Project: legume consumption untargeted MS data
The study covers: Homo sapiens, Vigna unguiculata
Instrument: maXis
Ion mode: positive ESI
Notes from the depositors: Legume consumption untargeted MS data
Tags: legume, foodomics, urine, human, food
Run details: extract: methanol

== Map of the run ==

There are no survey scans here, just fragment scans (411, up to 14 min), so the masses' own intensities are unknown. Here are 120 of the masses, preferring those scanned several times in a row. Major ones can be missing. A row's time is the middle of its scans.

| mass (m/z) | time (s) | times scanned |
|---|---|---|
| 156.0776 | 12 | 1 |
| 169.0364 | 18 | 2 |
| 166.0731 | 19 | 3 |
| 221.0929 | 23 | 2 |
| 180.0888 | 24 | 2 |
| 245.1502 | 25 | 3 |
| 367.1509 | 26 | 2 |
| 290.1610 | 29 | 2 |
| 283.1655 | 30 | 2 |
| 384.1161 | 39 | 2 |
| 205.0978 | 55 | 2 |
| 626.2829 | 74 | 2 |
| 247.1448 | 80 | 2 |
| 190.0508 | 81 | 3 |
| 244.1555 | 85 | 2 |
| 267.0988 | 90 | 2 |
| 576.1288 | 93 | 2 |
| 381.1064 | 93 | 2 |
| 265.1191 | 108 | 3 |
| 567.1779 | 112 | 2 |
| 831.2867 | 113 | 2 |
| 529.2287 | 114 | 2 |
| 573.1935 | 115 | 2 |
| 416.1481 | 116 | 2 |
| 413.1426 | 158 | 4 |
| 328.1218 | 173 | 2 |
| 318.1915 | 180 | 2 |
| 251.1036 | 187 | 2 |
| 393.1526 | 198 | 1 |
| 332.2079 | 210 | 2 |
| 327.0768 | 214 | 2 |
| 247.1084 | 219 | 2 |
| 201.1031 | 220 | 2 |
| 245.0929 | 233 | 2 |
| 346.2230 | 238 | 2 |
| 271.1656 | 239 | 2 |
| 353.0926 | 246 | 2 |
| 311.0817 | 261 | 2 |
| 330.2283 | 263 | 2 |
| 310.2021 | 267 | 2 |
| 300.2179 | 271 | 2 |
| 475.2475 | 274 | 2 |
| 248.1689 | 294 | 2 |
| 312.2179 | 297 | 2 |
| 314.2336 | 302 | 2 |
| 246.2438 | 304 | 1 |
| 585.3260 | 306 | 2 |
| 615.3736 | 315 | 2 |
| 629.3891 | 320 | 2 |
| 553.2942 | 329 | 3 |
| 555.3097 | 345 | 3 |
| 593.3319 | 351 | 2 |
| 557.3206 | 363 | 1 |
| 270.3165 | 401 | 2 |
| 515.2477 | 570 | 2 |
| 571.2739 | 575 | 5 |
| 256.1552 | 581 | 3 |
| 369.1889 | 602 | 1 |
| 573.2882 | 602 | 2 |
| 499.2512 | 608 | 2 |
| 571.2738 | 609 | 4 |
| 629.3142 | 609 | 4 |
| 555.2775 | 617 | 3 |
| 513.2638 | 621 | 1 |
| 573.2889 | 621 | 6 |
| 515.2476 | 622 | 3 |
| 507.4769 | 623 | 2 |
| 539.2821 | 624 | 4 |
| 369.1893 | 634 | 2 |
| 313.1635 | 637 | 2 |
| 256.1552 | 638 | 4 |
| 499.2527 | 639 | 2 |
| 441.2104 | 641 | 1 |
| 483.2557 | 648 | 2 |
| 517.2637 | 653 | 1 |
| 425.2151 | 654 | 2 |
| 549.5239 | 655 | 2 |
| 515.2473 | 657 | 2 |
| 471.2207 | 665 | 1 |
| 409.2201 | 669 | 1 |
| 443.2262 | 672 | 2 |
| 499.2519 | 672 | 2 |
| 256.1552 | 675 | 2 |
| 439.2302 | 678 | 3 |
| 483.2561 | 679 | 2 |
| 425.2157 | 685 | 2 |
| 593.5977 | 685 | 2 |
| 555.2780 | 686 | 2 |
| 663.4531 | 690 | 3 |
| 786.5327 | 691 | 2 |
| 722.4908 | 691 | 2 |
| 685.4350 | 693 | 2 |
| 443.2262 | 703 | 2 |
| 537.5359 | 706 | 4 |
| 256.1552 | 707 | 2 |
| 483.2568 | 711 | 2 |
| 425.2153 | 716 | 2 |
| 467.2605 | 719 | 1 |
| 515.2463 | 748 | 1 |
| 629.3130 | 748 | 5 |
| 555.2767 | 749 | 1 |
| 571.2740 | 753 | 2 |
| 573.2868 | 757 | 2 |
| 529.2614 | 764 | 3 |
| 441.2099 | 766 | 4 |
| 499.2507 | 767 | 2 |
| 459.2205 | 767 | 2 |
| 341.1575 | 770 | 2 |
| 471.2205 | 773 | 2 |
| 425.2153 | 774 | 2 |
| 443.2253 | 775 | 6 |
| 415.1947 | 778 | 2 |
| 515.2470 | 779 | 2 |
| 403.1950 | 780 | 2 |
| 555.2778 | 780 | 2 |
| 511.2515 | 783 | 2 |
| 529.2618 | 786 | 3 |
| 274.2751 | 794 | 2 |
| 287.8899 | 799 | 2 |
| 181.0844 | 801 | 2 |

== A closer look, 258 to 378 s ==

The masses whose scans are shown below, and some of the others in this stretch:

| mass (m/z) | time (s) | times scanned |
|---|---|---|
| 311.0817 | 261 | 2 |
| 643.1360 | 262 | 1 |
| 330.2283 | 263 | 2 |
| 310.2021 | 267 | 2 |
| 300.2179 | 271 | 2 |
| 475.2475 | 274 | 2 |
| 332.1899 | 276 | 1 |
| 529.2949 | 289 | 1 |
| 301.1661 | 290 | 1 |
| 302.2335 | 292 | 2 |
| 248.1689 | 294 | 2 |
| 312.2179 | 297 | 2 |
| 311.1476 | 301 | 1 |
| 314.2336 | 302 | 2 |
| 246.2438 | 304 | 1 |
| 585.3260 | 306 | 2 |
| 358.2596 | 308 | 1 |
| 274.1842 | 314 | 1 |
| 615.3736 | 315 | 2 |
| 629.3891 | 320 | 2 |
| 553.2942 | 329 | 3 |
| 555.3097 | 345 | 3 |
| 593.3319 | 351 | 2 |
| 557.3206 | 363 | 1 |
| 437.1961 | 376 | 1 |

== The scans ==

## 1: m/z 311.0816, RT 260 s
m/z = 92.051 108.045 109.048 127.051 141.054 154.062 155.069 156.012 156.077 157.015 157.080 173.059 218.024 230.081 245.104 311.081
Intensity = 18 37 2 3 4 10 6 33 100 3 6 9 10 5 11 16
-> [M+H]+ of C12H14N4O4S, probably Sulfadimethoxine, COc1cc(NS(=O)(=O)c2ccc(N)cc2)nc(OC)n1. Likely class: Benzene and substituted derivatives.
Ranked candidates for C12H14N4O4S [M+H]+:
  Sulfadimethoxine, COc1cc(NS(=O)(=O)c2ccc(N)cc2)nc(OC)n1, p=0.71
  sulphamoprine, COc1cc(OC)nc(NS(=O)(=O)c2ccc(N)cc2)n1, p=0.09
  Sulfadoxine, COc1ncnc(NS(=O)(=O)c2ccc(N)cc2)c1OC, p=0.05
  something else, p=0.15
Fragment ions:
  92.051 = C6H6N+ (piece *c1ccc(N)cc1)
  108.045 = C6H6NO+
  154.062 = C6H8N3O2+ (piece *Nc1cc(OC)nc(OC)n1)
  156.012 = C6H6NO2S+ (piece *S(=O)(=O)c1ccc(N)cc1)
  156.077 = C6H10N3O2+ (piece *Nc1cc(OC)nc(OC)n1)
  218.024 = C6H8N3O4S+ (piece *S(=O)(=O)Nc1cc(OC)nc(OC)n1)
  245.104 = C12H13N4O2+
  311.081 = C12H15N4O4S+ precursor

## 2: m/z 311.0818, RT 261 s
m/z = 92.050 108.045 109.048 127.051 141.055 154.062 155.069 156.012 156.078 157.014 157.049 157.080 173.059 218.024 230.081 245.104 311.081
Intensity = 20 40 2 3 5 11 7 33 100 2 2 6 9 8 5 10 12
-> [M+H]+ of C12H14N4O4S, probably Sulfadimethoxine, COc1cc(NS(=O)(=O)c2ccc(N)cc2)nc(OC)n1. Likely class: Benzene and substituted derivatives.
Ranked candidates for C12H14N4O4S [M+H]+:
  Sulfadimethoxine, COc1cc(NS(=O)(=O)c2ccc(N)cc2)nc(OC)n1, p=0.71
  sulphamoprine, COc1cc(OC)nc(NS(=O)(=O)c2ccc(N)cc2)n1, p=0.09
  Sulfadoxine, COc1ncnc(NS(=O)(=O)c2ccc(N)cc2)c1OC, p=0.05
  something else, p=0.15
Fragment ions:
  92.050 = C6H6N+ (piece *c1ccc(N)cc1)
  108.045 = C6H6NO+
  141.055 = C7H9O3+
  154.062 = C6H8N3O2+ (piece *Nc1cc(OC)nc(OC)n1)
  156.012 = C6H6NO2S+ (piece *S(=O)(=O)c1ccc(N)cc1)
  156.078 = C6H10N3O2+ (piece *Nc1cc(OC)nc(OC)n1)
  218.024 = C6H8N3O4S+ (piece *S(=O)(=O)Nc1cc(OC)nc(OC)n1)
  245.104 = C12H13N4O2+
  311.081 = C12H15N4O4S+ precursor

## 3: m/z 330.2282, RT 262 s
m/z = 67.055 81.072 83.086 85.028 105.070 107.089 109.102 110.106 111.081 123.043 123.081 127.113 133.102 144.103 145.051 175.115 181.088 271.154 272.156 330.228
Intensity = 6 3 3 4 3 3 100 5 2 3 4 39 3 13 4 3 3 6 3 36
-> Ion C17H32NO5+, likely [M+H]+ of C17H31NO5; structure open.
Fragment ions:
  67.055 = C5H7+
  109.102 = C8H13+
  127.113 = C8H15O+
  144.103 = C7H14NO2+
  330.228 = C17H32NO5+ precursor

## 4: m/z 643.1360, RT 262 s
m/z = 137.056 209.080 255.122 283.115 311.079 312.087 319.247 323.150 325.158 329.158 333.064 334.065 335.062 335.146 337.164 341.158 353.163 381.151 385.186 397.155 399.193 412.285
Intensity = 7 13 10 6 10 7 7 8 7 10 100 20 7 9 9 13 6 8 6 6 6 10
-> Comes out with scan 1, and together they fit one molecule, C12H14N4O4S, as [M+H]+ there and [2M+Na]+ here. [2M+Na]+ of C12H14N4O4S; best candidate, uncertain: Sulfadimethoxine, COc1cc(NS(=O)(=O)c2ccc(N)cc2)nc(OC)n1. Likely class: Benzene and substituted derivatives. This ion alone may not settle the call.

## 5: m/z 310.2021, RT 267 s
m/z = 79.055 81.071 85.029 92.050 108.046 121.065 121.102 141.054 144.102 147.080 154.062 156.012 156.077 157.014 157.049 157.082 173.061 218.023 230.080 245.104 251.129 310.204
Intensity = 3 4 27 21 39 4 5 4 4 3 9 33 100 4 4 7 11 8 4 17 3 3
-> The ion is C17H28NO4+. A better scan would help confirm this.

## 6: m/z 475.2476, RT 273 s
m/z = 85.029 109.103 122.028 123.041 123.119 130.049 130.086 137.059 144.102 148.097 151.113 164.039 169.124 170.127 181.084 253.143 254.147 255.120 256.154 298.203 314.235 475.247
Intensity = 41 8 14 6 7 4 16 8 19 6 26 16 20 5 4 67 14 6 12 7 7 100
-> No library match. No formula scored well. By mass alone: 169.124 C10H17O2+, 151.113 C10H15O+, 148.097 C6H14NO3+, 85.029 C4H5O2+.

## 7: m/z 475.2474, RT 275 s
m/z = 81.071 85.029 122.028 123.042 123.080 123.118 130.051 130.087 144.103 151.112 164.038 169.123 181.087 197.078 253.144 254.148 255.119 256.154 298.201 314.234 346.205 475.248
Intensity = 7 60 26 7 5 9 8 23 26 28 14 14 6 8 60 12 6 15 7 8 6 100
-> Ion C22H39N2O7S+, likely [M+H]+ of C22H38N2O7S; structure open.
Ranked candidates for C22H38N2O7S [M+H]+:
  CCCCCC=CC(CC(=O)OC(CC(=O)[O-])C[N+](C)(C)C)SCC(NC(C)=O)C(=O)O (in silico), p=0.17
  something else, p=0.83
Fragment ions:
  81.071 = C6H9+
  85.029 = C4H5O2+
  122.028 = C3H8NO2S+
  123.118 = C9H15+
  130.051 = C5H8NO3+
  130.087 = C6H12NO2+
  144.103 = C7H14NO2+
  151.112 = C10H15O+
  164.038 = C5H10NO3S+
  169.123 = C10H17O2+
  181.087 = C10H13O3+
  314.234 = C17H32NO4+
  346.205 = C20H28NO4+
  475.248 = C22H39N2O7S+ precursor

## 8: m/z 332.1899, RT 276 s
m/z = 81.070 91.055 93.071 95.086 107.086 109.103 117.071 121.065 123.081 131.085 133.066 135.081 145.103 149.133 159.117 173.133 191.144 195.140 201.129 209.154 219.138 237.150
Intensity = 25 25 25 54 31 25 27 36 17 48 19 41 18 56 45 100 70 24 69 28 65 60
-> Ion formula probably C16H30NO4S+. A better scan would help confirm this.
Fragment ions:
  81.070 = C6H9+
  91.055 = C7H7+
  93.071 = C7H9+
  95.086 = C7H11+
  107.086 = C8H11+
  109.103 = C8H13+
  117.071 = C9H9+
  121.065 = C8H9O+
  131.085 = C10H11+
  133.066 = C9H9O+
  135.081 = C9H11O+
  145.103 = C11H13+
  149.133 = C11H17+
  159.117 = C12H15+
  173.133 = C13H17+
  191.144 = C13H19O+
  195.140 = C12H19O2+
  201.129 = C14H17O+
  209.154 = C13H21O2+
  219.138 = C14H19O2+
  237.150 = C14H21O3+

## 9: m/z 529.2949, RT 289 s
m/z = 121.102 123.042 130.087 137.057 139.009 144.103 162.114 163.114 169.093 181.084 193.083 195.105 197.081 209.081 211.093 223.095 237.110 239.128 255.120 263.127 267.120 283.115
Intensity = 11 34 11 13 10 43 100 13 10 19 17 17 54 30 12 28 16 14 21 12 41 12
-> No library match. No formula scored well. By mass alone: 162.114 C7H16NO3+, 144.103 C7H14NO2+, 121.102 C9H13+.

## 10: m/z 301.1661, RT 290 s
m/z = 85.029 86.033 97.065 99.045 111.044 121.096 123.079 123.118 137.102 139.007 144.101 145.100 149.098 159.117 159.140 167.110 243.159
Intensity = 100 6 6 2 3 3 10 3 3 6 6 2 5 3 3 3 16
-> Ion formula probably C15H25O6+.
Fragment ions:
  85.029 = C4H5O2+
  97.065 = C6H9O+
  149.098 = C10H13O+

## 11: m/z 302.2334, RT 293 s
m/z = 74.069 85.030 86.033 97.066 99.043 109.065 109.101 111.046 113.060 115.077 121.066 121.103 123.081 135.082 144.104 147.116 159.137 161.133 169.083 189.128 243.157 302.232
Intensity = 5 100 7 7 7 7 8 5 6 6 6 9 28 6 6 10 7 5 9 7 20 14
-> Ion formula probably C16H32NO4+. Some main peaks are unassigned, so the spectrum may be mixed.

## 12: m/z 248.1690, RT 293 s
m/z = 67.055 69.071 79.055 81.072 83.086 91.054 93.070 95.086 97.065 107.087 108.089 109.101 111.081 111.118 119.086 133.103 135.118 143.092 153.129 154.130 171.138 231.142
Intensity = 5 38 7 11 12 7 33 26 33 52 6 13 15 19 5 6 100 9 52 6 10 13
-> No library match. Tentative formulas, best first: C12H26NO2S+, score 0.88. If right, neutral C12H25NO2S, [M+H]+. Assuming C12H26NO2S+: fragment formulas: 231.142 C12H23O2S+, 153.129 C10H17O+, 135.118 C10H15+, 133.103 C10H13+, 119.086 C9H11+, 111.118 C8H15+, 111.081 C7H11O+, 109.101 C8H13+, 107.087 C8H11+, 97.065 C6H9O+, 95.086 C7H11+, 93.070 C7H9+, 91.054 C7H7+, 83.086 C6H11+, 79.055 C6H7+, 69.071 C5H9+, 67.055 C5H7+. Precursor loses NH3 to 231.142.

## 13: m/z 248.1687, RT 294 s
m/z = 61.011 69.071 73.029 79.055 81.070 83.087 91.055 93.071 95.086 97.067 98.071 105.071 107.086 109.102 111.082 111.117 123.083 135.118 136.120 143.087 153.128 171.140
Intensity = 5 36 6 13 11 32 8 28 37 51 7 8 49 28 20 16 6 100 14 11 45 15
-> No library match. No formula scored well. By mass alone: 171.140 C10H19O2+, 83.087 C6H11+, 73.029 C3H5O2+, 69.071 C5H9+.

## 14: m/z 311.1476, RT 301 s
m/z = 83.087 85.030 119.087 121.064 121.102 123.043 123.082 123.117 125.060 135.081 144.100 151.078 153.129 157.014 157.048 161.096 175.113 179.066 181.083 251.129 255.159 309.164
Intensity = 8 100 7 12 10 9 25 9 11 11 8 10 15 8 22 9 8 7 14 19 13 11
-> Ion formula probably C14H24NaO6+.
Fragment ions:
  83.087 = C6H11+
  85.030 = C4H5O2+
  119.087 = C9H11+
  121.064 = C6H10NaO+
  121.102 = C9H13+
  123.117 = C9H15+
  125.060 = C7H9O2+
  135.081 = C9H11O+
  153.129 = C10H17O+
  157.014 = C6H5O5+
  157.048 = C5H10NaO4+
  175.113 = C12H15O+
  251.129 = C14H19O4+
  255.159 = C12H24NaO4+

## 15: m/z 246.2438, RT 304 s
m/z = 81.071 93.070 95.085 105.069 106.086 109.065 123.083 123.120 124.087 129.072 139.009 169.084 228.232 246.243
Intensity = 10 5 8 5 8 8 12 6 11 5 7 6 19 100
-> The ion is C14H32NO2+. A better scan would help confirm this.

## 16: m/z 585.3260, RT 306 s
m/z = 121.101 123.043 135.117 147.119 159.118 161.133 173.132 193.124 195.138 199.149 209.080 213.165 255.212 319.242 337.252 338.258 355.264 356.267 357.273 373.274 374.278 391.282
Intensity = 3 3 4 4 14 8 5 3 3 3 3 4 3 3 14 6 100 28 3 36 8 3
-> Ion formula probably C26H45N6O9+. This spectrum alone may not be enough to confirm it.
Fragment ions:
  135.117 = C10H15+
  147.119 = C11H15+
  159.118 = C12H15+
  161.133 = C12H17+
  337.252 = C19H33N2O3+
  373.274 = C20H33N6O+

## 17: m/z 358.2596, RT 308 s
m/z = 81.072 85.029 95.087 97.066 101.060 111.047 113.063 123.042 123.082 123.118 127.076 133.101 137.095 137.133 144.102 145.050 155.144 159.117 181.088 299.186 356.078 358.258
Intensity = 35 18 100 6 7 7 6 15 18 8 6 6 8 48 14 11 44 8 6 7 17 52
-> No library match. Tentative formulas, best first: C19H36NO5+, score 0.45. By mass alone: 155.144 C10H19O+, 137.133 C10H17+, 123.118 C9H15+, 101.060 C5H9O2+, 95.087 C7H11+, 85.029 C4H5O2+.

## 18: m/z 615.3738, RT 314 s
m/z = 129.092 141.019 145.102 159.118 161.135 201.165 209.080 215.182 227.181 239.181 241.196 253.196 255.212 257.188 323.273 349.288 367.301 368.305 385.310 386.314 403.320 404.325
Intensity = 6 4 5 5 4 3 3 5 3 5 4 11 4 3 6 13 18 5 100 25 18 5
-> Ion C32H55O11+, likely [M+H]+ of C32H54O11; structure open.

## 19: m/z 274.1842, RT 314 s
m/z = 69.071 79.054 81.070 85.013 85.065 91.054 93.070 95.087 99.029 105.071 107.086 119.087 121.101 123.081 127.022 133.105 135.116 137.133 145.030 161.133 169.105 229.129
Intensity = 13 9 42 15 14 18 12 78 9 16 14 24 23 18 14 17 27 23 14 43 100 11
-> Ion formula probably C14H28NO2S+.
Fragment ions:
  69.071 = C5H9+
  79.054 = C6H7+
  81.070 = C6H9+
  85.065 = C5H9O+
  91.054 = C7H7+
  93.070 = C7H9+
  95.087 = C7H11+
  105.071 = C8H9+
  107.086 = C8H11+
  121.101 = C9H13+
  127.022 = C6H7OS+
  133.105 = C7H17S+
  137.133 = C10H17+
  161.133 = C12H17+
  169.105 = C10H17S+

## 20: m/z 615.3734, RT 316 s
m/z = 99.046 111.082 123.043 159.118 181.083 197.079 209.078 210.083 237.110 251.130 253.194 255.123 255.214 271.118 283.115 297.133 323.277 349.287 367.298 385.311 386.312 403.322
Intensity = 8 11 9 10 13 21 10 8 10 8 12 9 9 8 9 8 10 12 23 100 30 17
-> The ion is C32H55O11+. A better scan would help confirm this.

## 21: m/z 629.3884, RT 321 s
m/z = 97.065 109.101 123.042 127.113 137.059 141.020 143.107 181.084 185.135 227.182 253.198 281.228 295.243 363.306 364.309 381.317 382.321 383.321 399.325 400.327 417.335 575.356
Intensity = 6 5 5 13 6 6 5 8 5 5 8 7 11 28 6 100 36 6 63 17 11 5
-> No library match. No formula scored well. By mass alone: 141.020 C6H5O4+, 127.113 C8H15O+, 109.101 C8H13+, 97.065 C6H9O+.

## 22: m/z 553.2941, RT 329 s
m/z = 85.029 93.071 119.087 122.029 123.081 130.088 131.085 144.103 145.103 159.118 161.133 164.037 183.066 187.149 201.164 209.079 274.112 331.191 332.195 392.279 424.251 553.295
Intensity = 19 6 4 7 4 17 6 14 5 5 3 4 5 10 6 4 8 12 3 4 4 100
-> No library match. No formula scored well. Precursor loses C5H7NO3 to 424.251. By mass alone: 161.133 C12H17+, 159.118 C12H15+, 145.103 C11H13+, 130.088 C6H12NO2+, 85.029 C4H5O2+.

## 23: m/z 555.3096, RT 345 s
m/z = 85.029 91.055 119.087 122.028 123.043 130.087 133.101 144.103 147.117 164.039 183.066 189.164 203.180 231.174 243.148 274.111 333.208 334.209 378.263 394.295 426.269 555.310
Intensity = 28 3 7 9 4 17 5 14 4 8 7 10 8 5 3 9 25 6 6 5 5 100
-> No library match. No formula scored well. Precursor loses C5H7NO3 to 426.269. By mass alone: 147.117 C11H15+, 144.103 C7H14NO2+, 133.101 C10H13+, 130.087 C6H12NO2+, 119.087 C9H11+, 91.055 C7H7+, 85.029 C4H5O2+.

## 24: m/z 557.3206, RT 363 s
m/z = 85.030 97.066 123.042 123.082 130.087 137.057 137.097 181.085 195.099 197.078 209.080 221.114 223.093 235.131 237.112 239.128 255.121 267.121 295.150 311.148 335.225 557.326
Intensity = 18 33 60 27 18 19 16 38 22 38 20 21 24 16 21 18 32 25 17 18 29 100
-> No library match. No formula scored well. By mass alone: 137.097 C9H13O+, 130.087 C6H12NO2+, 97.066 C6H9O+.

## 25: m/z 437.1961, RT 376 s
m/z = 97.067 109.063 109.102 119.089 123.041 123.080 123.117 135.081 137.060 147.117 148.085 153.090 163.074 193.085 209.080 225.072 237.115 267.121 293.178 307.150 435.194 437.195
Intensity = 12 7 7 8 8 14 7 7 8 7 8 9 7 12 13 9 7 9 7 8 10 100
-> Ion formula probably C24H30NaO6+. A better scan would help confirm this.
Fragment ions:
  109.063 = C5H10NaO+
  109.102 = C8H13+
  123.117 = C9H15+
  135.081 = C9H11O+
  147.117 = C11H15+
  153.090 = C7H14NaO2+
  163.074 = C8H12NaO2+
  193.085 = C9H14NaO3+
  267.121 = C12H20NaO5+
  293.178 = C17H25O4+
  437.195 = C24H30NaO6+ precursor

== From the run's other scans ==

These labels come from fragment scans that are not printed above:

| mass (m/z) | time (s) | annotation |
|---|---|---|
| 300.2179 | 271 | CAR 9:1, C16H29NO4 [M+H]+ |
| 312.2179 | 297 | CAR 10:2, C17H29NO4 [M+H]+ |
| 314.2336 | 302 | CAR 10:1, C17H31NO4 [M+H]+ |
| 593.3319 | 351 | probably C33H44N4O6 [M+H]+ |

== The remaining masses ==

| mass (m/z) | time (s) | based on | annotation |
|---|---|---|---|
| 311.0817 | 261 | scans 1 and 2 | likely Sulfadimethoxine, C12H14N4O4S [M+H]+, often an added standard |
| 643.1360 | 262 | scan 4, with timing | probably [2M+Na]+ of the molecule that gives 311.0817 (likely Sulfadimethoxine), often an added standard |
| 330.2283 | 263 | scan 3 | probably C17H31NO5 [M+H]+ |
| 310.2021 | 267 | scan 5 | probably C17H28NO4+ |
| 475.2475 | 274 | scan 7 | probably C22H38N2O7S [M+H]+ |
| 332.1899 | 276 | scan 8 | tentatively C16H30NO4S+ |
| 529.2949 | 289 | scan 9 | unknown |
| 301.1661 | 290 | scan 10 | tentatively C15H25O6+ |
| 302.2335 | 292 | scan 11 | tentatively C16H32NO4+ (the spectrum may be mixed) |
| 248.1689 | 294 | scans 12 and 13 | unknown |
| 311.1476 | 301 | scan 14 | tentatively C14H24NaO6+ |
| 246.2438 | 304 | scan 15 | probably C14H32NO2+ |
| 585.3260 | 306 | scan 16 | tentatively C26H45N6O9+ |
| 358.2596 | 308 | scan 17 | unknown |
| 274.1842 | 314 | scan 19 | tentatively C14H28NO2S+ |
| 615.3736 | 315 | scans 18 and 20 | probably C32H54O11 [M+H]+ |
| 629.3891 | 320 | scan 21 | unknown |
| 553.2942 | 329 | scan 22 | unknown |
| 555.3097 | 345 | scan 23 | unknown |
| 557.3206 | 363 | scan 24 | unknown |
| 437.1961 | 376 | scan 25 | tentatively C24H30NaO6+ |

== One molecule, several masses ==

- At 261 s, 2 masses probably come from one molecule, likely Sulfadimethoxine (C12H14N4O4S), often an added standard: 311.0817 [M+H]+ and 643.1360 [2M+Na]+.